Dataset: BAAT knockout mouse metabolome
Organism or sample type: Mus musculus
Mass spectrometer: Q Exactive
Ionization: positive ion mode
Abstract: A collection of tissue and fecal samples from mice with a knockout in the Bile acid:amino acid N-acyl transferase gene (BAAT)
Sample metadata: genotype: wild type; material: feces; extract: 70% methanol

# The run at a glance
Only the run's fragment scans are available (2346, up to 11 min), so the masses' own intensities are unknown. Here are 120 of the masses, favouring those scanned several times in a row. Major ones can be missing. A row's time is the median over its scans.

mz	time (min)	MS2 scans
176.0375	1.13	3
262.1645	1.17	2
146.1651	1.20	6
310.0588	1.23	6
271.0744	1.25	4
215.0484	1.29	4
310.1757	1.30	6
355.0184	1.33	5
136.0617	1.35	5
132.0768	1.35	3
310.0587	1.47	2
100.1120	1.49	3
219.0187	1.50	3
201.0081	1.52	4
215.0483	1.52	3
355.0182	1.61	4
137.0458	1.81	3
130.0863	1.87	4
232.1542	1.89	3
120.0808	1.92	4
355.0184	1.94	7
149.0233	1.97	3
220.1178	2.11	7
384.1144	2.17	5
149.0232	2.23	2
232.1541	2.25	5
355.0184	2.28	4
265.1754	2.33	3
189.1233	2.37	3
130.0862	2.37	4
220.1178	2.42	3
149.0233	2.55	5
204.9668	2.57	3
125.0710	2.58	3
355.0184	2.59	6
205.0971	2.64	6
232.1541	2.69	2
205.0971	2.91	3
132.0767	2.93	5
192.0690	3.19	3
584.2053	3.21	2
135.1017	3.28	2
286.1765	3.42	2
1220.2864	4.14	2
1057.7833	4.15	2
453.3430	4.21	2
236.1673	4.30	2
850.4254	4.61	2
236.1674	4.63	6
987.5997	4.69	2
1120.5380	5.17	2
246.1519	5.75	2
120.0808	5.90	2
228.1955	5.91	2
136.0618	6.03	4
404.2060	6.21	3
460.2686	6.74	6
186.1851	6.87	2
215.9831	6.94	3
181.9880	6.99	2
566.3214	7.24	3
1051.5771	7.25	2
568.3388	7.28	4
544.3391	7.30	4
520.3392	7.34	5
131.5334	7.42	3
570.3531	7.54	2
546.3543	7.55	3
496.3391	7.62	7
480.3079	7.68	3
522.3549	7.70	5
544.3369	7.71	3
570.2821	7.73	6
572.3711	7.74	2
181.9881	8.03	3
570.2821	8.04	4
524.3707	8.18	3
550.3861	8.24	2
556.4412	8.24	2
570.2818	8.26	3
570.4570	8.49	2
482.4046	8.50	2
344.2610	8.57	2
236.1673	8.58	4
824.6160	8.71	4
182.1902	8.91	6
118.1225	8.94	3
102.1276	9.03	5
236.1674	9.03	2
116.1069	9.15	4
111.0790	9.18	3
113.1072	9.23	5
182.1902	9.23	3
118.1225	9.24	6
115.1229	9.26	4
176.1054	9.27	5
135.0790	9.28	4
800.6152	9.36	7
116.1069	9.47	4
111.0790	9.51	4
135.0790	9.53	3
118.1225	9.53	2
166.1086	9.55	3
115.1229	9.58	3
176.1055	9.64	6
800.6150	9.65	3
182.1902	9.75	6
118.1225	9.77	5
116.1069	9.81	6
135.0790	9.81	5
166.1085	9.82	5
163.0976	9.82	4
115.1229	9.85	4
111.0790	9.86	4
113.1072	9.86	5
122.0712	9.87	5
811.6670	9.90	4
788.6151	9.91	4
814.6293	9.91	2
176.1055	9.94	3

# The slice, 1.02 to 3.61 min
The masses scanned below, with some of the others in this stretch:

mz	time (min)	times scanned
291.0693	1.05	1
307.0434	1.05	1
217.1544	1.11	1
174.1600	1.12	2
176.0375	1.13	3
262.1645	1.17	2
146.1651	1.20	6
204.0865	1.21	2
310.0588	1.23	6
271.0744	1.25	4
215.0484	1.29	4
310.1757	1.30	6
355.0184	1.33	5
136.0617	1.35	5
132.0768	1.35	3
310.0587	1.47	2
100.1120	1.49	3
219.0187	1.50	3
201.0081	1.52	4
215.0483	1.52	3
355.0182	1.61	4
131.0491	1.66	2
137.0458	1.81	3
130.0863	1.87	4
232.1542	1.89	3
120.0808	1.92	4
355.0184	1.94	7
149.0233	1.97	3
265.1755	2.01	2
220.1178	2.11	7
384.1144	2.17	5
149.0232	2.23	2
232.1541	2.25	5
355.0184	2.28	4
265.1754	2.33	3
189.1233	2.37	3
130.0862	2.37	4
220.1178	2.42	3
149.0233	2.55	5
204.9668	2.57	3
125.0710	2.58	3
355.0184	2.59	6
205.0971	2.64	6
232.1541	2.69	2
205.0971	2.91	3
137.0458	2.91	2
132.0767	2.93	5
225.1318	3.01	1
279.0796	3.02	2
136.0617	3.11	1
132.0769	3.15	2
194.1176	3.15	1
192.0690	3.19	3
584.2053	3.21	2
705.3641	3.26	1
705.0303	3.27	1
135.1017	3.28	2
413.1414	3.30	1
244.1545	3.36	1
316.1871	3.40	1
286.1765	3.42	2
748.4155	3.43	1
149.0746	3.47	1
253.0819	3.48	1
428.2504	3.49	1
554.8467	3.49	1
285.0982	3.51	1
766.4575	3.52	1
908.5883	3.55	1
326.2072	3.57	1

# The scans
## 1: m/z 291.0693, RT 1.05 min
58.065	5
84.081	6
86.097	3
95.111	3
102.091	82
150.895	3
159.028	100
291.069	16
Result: Likely Inosine, O=c1nc[nH]c2c1ncn2C1OC(CO)C(O)C1O (C10H12N4O5, [M+Na]+). Likely class: Purine nucleosides.
Structure candidates for C10H12N4O5 [M+Na]+, most likely first:
  Inosine, O=c1nc[nH]c2c1ncn2C1OC(CO)C(O)C1O 0.86
  none of these 0.14
Annotated peaks:
  291.069 precursor
  159.028 C5H4N4NaO+
  84.081 C5H10N+
  58.065 C3H8N+

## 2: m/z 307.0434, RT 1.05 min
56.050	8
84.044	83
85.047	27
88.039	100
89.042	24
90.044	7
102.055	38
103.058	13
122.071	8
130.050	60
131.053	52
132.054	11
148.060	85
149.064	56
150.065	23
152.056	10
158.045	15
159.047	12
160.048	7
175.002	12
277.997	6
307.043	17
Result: Appears at about the same time as scan 1, and together they fit one molecule, C10H12N4O5, as [M+Na]+ there and [M+K]+ here. From this scan alone: Neutral losses: C5H8O4 to 175.002. Small ions: 158.045 C6H8NO4+, 148.060 C5H10NO4+, 130.050 C5H8NO3+, 122.071 C6H8N3+, 102.055 C4H8NO2+, 88.039 C3H6NO2+, 84.044 C4H6NO+, 56.050 C3H6N+. Possible markers: 84.044 (glutamate or glutamine fragment). Ranked ion formulas (unconfirmed): C8H12N4O7P+ 0.24.

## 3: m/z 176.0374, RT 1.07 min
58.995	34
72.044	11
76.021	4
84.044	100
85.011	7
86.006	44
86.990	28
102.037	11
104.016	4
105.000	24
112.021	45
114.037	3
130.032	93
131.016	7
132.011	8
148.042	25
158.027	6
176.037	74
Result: Ion formula C6H10NO3S+; adduct and structure open. Likely class: Carboxylic acids and derivatives.
Annotated peaks:
  176.037 precursor
  158.027 C6H8NO2S+
  148.042 C5H10NO2S+
  132.011 C4H6NO2S+
  131.016 C5H7O2S+
  130.032 C5H8NOS+
  112.021 C5H6NS+
  105.000 C3H5O2S+
  104.016 C3H6NOS+
  102.037 C4H8NS+
  86.990 C3H3OS+
  86.006 C3H4NS+
  85.011 C4H5S+
  84.044 C4H6NO+
  72.044 C3H6NO+
  58.995 C2H3S+

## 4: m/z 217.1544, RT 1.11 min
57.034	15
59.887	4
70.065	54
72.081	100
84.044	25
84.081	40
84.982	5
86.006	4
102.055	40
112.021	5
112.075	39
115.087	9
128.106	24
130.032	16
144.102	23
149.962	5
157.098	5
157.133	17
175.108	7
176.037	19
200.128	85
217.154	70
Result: Ion C10H21N2O3+, likely [M+H]+ of C10H20N2O3; structure open.
Annotated peaks:
  217.154 precursor
  200.128 C10H18NO3+
  175.108 C7H15N2O3+
  157.133 C8H17N2O+
  144.102 C7H14NO2+
  128.106 C7H14NO+
  115.087 C5H11N2O+
  112.075 C6H10NO+
  102.055 C4H8NO2+
  84.081 C5H10N+
  84.044 C4H6NO+
  72.081 C4H10N+
  70.065 C4H8N+
  57.034 C3H5O+

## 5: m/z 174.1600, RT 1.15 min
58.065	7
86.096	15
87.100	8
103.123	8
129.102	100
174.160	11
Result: Ion formula C8H20N3O+; adduct and structure open.
Annotated peaks:
  174.160 precursor
  103.123 C5H15N2+
  86.096 C5H12N+
  58.065 C3H8N+

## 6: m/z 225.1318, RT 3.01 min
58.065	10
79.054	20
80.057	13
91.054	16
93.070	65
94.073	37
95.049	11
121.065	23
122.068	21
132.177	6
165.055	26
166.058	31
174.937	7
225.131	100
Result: Neutral losses: C3H9N to 166.058. Small ions: 121.065 C8H9O+, 95.049 C6H7O+, 93.070 C7H9+, 91.054 C7H7+, 79.054 C6H7+, 58.065 C3H8N+. Possible markers: 91.054 (benzyl or tropylium).

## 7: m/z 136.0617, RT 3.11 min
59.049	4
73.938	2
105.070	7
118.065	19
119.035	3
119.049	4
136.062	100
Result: Tentative composition C5H6N5+.

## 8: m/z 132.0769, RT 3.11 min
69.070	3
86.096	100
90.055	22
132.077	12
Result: Ion formula C4H10N3O2+; adduct and structure open. Some main peaks are unassigned, so the spectrum may be mixed.

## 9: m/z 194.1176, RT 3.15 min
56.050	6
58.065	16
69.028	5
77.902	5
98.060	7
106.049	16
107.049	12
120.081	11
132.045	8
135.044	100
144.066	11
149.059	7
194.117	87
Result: Tentatively (4-carboxyphenyl)methyl-trimethylazanium, C[N+](C)(C)Cc1ccc(C(=O)O)cc1 (C11H16NO2, [M]+).
Structure candidates for C11H16NO2 [M]+, most likely first:
  (4-carboxyphenyl)methyl-trimethylazanium, C[N+](C)(C)Cc1ccc(C(=O)O)cc1 0.54
  (3-carboxyphenyl)methyl-trimethylazanium, C[N+](C)(C)Cc1cccc(C(=O)O)c1 0.06
  none of these 0.40
Annotated peaks:
  194.117 precursor
  149.059 C9H9O2+
  135.044 C8H7O2+
  132.045 C8H6NO+
  120.081 C8H10N+
  107.049 C7H7O+
  98.060 C5H8NO+
  58.065 C3H8N+
  56.050 C3H6N+

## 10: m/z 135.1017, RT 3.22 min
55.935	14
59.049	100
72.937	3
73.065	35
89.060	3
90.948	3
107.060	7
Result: Likely Diglyme, COCCOCCOC (C6H14O3, [M+H]+).
Structure candidates for C6H14O3 [M+H]+, most likely first:
  Diglyme, COCCOCCOC 0.73
  none of these 0.27
Annotated peaks:
  73.065 C4H9O+
  59.049 C3H7O+

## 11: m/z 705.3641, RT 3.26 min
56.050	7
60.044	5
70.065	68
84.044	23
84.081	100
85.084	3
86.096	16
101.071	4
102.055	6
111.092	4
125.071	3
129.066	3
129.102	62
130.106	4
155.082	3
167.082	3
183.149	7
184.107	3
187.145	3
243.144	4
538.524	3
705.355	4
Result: Small ions: 102.055 C4H8NO2+, 86.096 C5H12N+, 84.081 C5H10N+, 84.044 C4H6NO+, 70.065 C4H8N+, 56.050 C3H6N+. Possible markers: 86.096 (leucine or isoleucine immonium), 84.081 (lysine or pipecolate immonium), 84.044 (glutamate or glutamine fragment).

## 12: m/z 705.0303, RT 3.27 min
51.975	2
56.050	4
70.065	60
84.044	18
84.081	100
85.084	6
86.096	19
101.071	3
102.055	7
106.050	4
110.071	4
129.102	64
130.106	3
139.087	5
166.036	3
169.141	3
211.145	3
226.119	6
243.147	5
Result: Small ions: 102.055 C4H8NO2+, 86.096 C5H12N+, 84.081 C5H10N+, 84.044 C4H6NO+, 70.065 C4H8N+. Possible markers: 86.096 (leucine or isoleucine immonium), 84.081 (lysine or pipecolate immonium), 84.044 (glutamate or glutamine fragment).

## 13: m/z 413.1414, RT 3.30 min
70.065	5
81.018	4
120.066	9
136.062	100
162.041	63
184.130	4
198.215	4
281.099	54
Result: Likely N6-Threonylcarbamoyladenosine, CC(O)C(NC(=O)Nc1ncnc2c1ncn2C1OC(CO)C(O)C1O)C(=O)O (C15H20N6O8, [M+H]+). Likely class: Purine nucleosides.
Structure candidates for C15H20N6O8 [M+H]+, most likely first:
  N6-Threonylcarbamoyladenosine, CC(O)C(NC(=O)Nc1ncnc2c1ncn2C1OC(CO)C(O)C1O)C(=O)O 0.76
  none of these 0.24
Annotated peaks:
  281.099 C10H13N6O4+ (*n1cnc2c(NC(=O)NC(C(=O)O)C(C)O)ncnc21)
  162.041 C6H4N5O+
  136.062 C5H6N5+ protonated adenine
  120.066 C4H10NO3+ (*NC(C(=O)O)C(C)O)
  70.065 C4H8N+

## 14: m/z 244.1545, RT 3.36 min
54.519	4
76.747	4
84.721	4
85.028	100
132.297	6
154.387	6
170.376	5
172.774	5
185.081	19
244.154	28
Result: Ion formula C12H22NO4+; adduct and structure open.
Annotated peaks:
  244.154 precursor
  185.081 C9H13O4+
  85.028 C4H5O2+

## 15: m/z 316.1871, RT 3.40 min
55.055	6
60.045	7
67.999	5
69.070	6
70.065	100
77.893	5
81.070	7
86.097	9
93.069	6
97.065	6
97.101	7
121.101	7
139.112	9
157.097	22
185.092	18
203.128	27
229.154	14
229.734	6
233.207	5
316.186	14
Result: [M+H]+ of C14H25N3O5; a weak lead is Ser-Pro-Ile, CCC(C)C(NC(=O)C1CCCN1C(=O)C(N)CO)C(=O)O or something close to it.
Structure candidates for C14H25N3O5 [M+H]+, most likely first:
  Ser-Pro-Ile, CCC(C)C(NC(=O)C1CCCN1C(=O)C(N)CO)C(=O)O 0.12
  Ser-Pro-Leu, CC(C)CC(NC(=O)C1CCCN1C(=O)C(N)CO)C(=O)O 0.05
  none of these 0.83
Annotated peaks:
  316.186 precursor
  229.154 C11H21N2O3+
  203.128 C10H19O4+
  185.092 C8H13N2O3+
  157.097 C7H13N2O2+
  139.112 C9H15O+
  121.101 C9H13+
  97.101 C7H13+
  97.065 C6H9O+
  93.069 C7H9+
  86.097 C5H12N+
  81.070 C6H9+
  70.065 C4H8N+
  69.070 C5H9+
  60.045 C2H6NO+
  55.055 C4H7+

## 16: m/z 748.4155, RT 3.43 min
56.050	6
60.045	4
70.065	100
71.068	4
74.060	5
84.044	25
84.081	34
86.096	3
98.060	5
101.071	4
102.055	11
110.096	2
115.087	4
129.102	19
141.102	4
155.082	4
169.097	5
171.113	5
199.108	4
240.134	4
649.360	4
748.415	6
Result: Small ions: 169.097 C8H13N2O2+, 102.055 C4H8NO2+, 84.081 C5H10N+, 84.044 C4H6NO+, 74.060 C3H8NO+, 70.065 C4H8N+, 56.050 C3H6N+. Possible markers: 84.081 (lysine or pipecolate immonium), 84.044 (glutamate or glutamine fragment), 70.065 (proline immonium). Ranked ion formulas (unconfirmed): C42H58N3O9+ 0.10.

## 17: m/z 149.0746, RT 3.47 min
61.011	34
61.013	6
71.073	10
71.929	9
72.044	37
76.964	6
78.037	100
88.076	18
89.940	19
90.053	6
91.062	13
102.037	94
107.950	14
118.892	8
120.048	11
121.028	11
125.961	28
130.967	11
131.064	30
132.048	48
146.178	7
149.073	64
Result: Likely 3-amino-N-(2-sulfanylethyl)propanamide, NCCC(=O)NCCS (C5H12N2OS, [M+H]+). Likely class: Carboxylic acids and derivatives.
Structure candidates for C5H12N2OS [M+H]+, most likely first:
  3-amino-N-(2-sulfanylethyl)propanamide, NCCC(=O)NCCS 0.76
  none of these 0.24
Annotated peaks:
  149.073 precursor
  132.048 C5H10NOS+
  131.064 C5H11N2S+
  120.048 C4H10NOS+
  102.037 C4H8NS+
  88.076 C4H10NO+
  78.037 C2H8NS+
  72.044 C3H6NO+
  61.011 C2H5S+

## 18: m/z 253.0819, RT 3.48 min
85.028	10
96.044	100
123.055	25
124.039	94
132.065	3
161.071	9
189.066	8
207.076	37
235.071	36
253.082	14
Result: Likely 2-(pyridine-2-carbonylamino)pentanedioic acid, O=C(O)CCC(NC(=O)c1ccccn1)C(=O)O (C11H12N2O5, [M+H]+).
Structure candidates for C11H12N2O5 [M+H]+, most likely first:
  2-(pyridine-2-carbonylamino)pentanedioic acid, O=C(O)CCC(NC(=O)c1ccccn1)C(=O)O 0.74
  none of these 0.26
Annotated peaks:
  253.082 precursor
  235.071 C11H11N2O4+
  207.076 C10H11N2O3+
  189.066 C10H9N2O2+
  161.071 C9H9N2O+
  124.039 C6H6NO2+
  123.055 C6H7N2O+ (*NC(=O)c1ccccn1)
  96.044 C5H6NO+
  85.028 C4H5O2+

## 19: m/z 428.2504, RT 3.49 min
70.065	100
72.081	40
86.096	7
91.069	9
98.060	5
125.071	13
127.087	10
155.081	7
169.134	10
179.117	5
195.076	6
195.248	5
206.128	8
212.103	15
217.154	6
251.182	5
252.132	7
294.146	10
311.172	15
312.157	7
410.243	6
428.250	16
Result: Ion C19H34N5O6+, likely [M+H]+ of C19H33N5O6; structure open.
Structure candidates for C19H33N5O6 [M+H]+, most likely first:
  CC(C)C(NC(=O)C(NC(=O)C1CCCN1C(=O)C(N)CC(N)=O)C(C)C)C(=O)O (in silico) 0.17
  none of these 0.83
Annotated peaks:
  428.250 precursor
  311.172 C14H23N4O4+
  294.146 C16H22O5+•
  217.154 C10H21N2O3+
  212.103 C9H14N3O3+
  206.128 C11H16N3O+
  195.076 C9H11N2O3+
  179.117 C10H15N2O+
  169.134 C9H17N2O+
  155.081 C7H11N2O2+
  127.087 C6H11N2O+
  125.071 C6H9N2O+
  98.060 C5H8NO+
  86.096 C5H12N+
  72.081 C4H10N+
  70.065 C4H8N+

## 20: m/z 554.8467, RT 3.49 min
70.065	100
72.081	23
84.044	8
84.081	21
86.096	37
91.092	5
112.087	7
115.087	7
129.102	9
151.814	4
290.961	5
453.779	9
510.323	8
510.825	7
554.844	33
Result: Small ions: 115.087 C5H11N2O+, 112.087 C5H10N3+, 86.096 C5H12N+, 84.081 C5H10N+, 84.044 C4H6NO+, 72.081 C4H10N+, 70.065 C4H8N+. Possible markers: 86.096 (leucine or isoleucine immonium), 84.081 (lysine or pipecolate immonium), 70.065 (proline immonium).

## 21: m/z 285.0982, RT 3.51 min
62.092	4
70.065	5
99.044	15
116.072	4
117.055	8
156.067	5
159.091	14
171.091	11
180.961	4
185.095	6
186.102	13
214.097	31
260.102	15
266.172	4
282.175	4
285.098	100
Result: Small ions: 171.091 C11H11N2+, 159.091 C10H11N2+, 117.055 C5H9O3+, 99.044 C5H7O2+, 70.065 C4H8N+. Possible markers: 159.091 (tryptophan immonium).

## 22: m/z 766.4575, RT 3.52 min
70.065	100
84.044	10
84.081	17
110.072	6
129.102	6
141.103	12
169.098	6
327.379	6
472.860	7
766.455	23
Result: Small ions: 141.103 C7H13N2O+, 84.081 C5H10N+, 84.044 C4H6NO+, 70.065 C4H8N+. Possible markers: 84.081 (lysine or pipecolate immonium), 70.065 (proline immonium).

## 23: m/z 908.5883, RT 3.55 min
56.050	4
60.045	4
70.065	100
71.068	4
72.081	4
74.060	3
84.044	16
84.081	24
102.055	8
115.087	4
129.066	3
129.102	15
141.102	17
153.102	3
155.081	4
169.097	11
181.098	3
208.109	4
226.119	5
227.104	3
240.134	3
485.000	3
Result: Small ions: 169.097 C8H13N2O2+, 141.102 C7H13N2O+, 102.055 C4H8NO2+, 84.081 C5H10N+, 84.044 C4H6NO+, 70.065 C4H8N+. Possible markers: 84.081 (lysine or pipecolate immonium), 84.044 (glutamate or glutamine fragment), 70.065 (proline immonium).

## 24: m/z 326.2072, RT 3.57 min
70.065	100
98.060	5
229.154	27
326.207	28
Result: [M+H]+ of C16H27N3O4; a weak lead is Pro-Pro-Ile, CCC(C)C(NC(=O)C1CCCN1C(=O)C1CCCN1)C(=O)O or something close to it. Likely class: Polypeptides.
Structure candidates for C16H27N3O4 [M+H]+, most likely first:
  Pro-Pro-Ile, CCC(C)C(NC(=O)C1CCCN1C(=O)C1CCCN1)C(=O)O 0.10
  Pro-Pro-Leu, CC(C)CC(NC(=O)C1CCCN1C(=O)C1CCCN1)C(=O)O 0.08
  none of these 0.82
Annotated peaks:
  326.207 precursor
  229.154 C11H21N2O3+
  98.060 C5H8NO+
  70.065 C4H8N+

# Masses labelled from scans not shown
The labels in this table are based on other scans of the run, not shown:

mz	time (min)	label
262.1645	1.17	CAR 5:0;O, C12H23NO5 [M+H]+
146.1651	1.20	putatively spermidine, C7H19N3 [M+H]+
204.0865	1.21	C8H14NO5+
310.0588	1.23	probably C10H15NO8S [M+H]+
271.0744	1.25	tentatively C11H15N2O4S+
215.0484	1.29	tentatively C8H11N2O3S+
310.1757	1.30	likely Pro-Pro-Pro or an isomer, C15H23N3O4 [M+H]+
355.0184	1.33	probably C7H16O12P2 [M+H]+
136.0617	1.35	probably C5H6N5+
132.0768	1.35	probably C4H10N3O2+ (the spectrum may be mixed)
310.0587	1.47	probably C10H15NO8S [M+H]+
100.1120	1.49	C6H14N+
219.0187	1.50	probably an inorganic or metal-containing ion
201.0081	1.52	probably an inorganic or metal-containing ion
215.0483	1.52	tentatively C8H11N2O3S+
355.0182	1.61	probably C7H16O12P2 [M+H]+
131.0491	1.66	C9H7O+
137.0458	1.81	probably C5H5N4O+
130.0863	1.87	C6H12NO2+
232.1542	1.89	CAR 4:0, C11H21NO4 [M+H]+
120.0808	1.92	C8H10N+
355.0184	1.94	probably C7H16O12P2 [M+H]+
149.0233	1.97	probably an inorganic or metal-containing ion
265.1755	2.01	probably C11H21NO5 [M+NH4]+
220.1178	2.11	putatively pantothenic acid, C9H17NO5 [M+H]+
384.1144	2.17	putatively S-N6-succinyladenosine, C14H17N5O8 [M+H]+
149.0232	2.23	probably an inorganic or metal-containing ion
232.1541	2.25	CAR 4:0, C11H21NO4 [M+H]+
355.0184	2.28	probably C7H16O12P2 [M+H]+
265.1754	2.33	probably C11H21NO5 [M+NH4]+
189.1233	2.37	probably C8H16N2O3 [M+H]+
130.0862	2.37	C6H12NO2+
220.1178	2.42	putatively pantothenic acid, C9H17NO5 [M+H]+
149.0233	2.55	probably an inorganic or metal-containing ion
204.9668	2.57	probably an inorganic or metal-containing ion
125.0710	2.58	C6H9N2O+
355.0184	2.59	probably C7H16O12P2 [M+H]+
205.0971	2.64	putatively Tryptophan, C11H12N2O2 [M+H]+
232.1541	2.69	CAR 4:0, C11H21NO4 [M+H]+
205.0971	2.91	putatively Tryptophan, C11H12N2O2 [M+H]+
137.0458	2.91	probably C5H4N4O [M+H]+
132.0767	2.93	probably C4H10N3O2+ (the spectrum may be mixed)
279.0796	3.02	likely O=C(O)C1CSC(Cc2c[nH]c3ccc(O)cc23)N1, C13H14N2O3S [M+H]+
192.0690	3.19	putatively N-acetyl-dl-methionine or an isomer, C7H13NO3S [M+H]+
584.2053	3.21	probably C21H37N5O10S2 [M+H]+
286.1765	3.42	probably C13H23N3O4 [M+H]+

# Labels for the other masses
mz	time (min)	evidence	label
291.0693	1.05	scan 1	likely Inosine, C10H12N4O5 [M+Na]+
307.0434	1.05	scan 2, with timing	probably [M+K]+ of the molecule that gives 291.0693 (likely Inosine)
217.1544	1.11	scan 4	probably C10H20N2O3 [M+H]+
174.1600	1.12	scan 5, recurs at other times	C8H20N3O+ (perhaps background, or a peak's tail)
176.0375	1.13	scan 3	C6H10NO3S+
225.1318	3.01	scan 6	unknown
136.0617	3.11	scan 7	tentatively C5H6N5+
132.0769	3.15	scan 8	probably C4H10N3O2+ (the spectrum may be mixed)
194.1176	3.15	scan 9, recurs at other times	tentatively (4-carboxyphenyl)methyl-trimethylazanium, C11H16NO2 [M]+, usually a lab contaminant (perhaps background, or a peak's tail)
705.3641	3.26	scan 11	unknown
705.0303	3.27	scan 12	unknown
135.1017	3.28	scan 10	likely Diglyme, C6H14O3 [M+H]+, usually a lab contaminant
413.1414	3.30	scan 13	likely N6-Threonylcarbamoyladenosine, C15H20N6O8 [M+H]+
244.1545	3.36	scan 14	C12H22NO4+
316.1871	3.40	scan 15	tentatively Ser-Pro-Ile or an isomer, C14H25N3O5 [M+H]+
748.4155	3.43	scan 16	unknown
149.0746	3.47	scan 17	likely 3-amino-N-(2-sulfanylethyl)propanamide, C5H12N2OS [M+H]+
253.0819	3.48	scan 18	likely 2-(pyridine-2-carbonylamino)pentanedioic acid, C11H12N2O5 [M+H]+
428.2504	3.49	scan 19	probably C19H33N5O6 [M+H]+
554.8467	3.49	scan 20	unknown
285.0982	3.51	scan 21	unknown
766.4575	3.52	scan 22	unknown
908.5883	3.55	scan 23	unknown
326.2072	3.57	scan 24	tentatively Pro-Pro-Ile or an isomer, C16H27N3O4 [M+H]+

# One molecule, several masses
- At 1.05 min, 2 masses probably come from one molecule, likely Inosine (C10H12N4O5): 291.0693 [M+Na]+ and 307.0434 [M+K]+.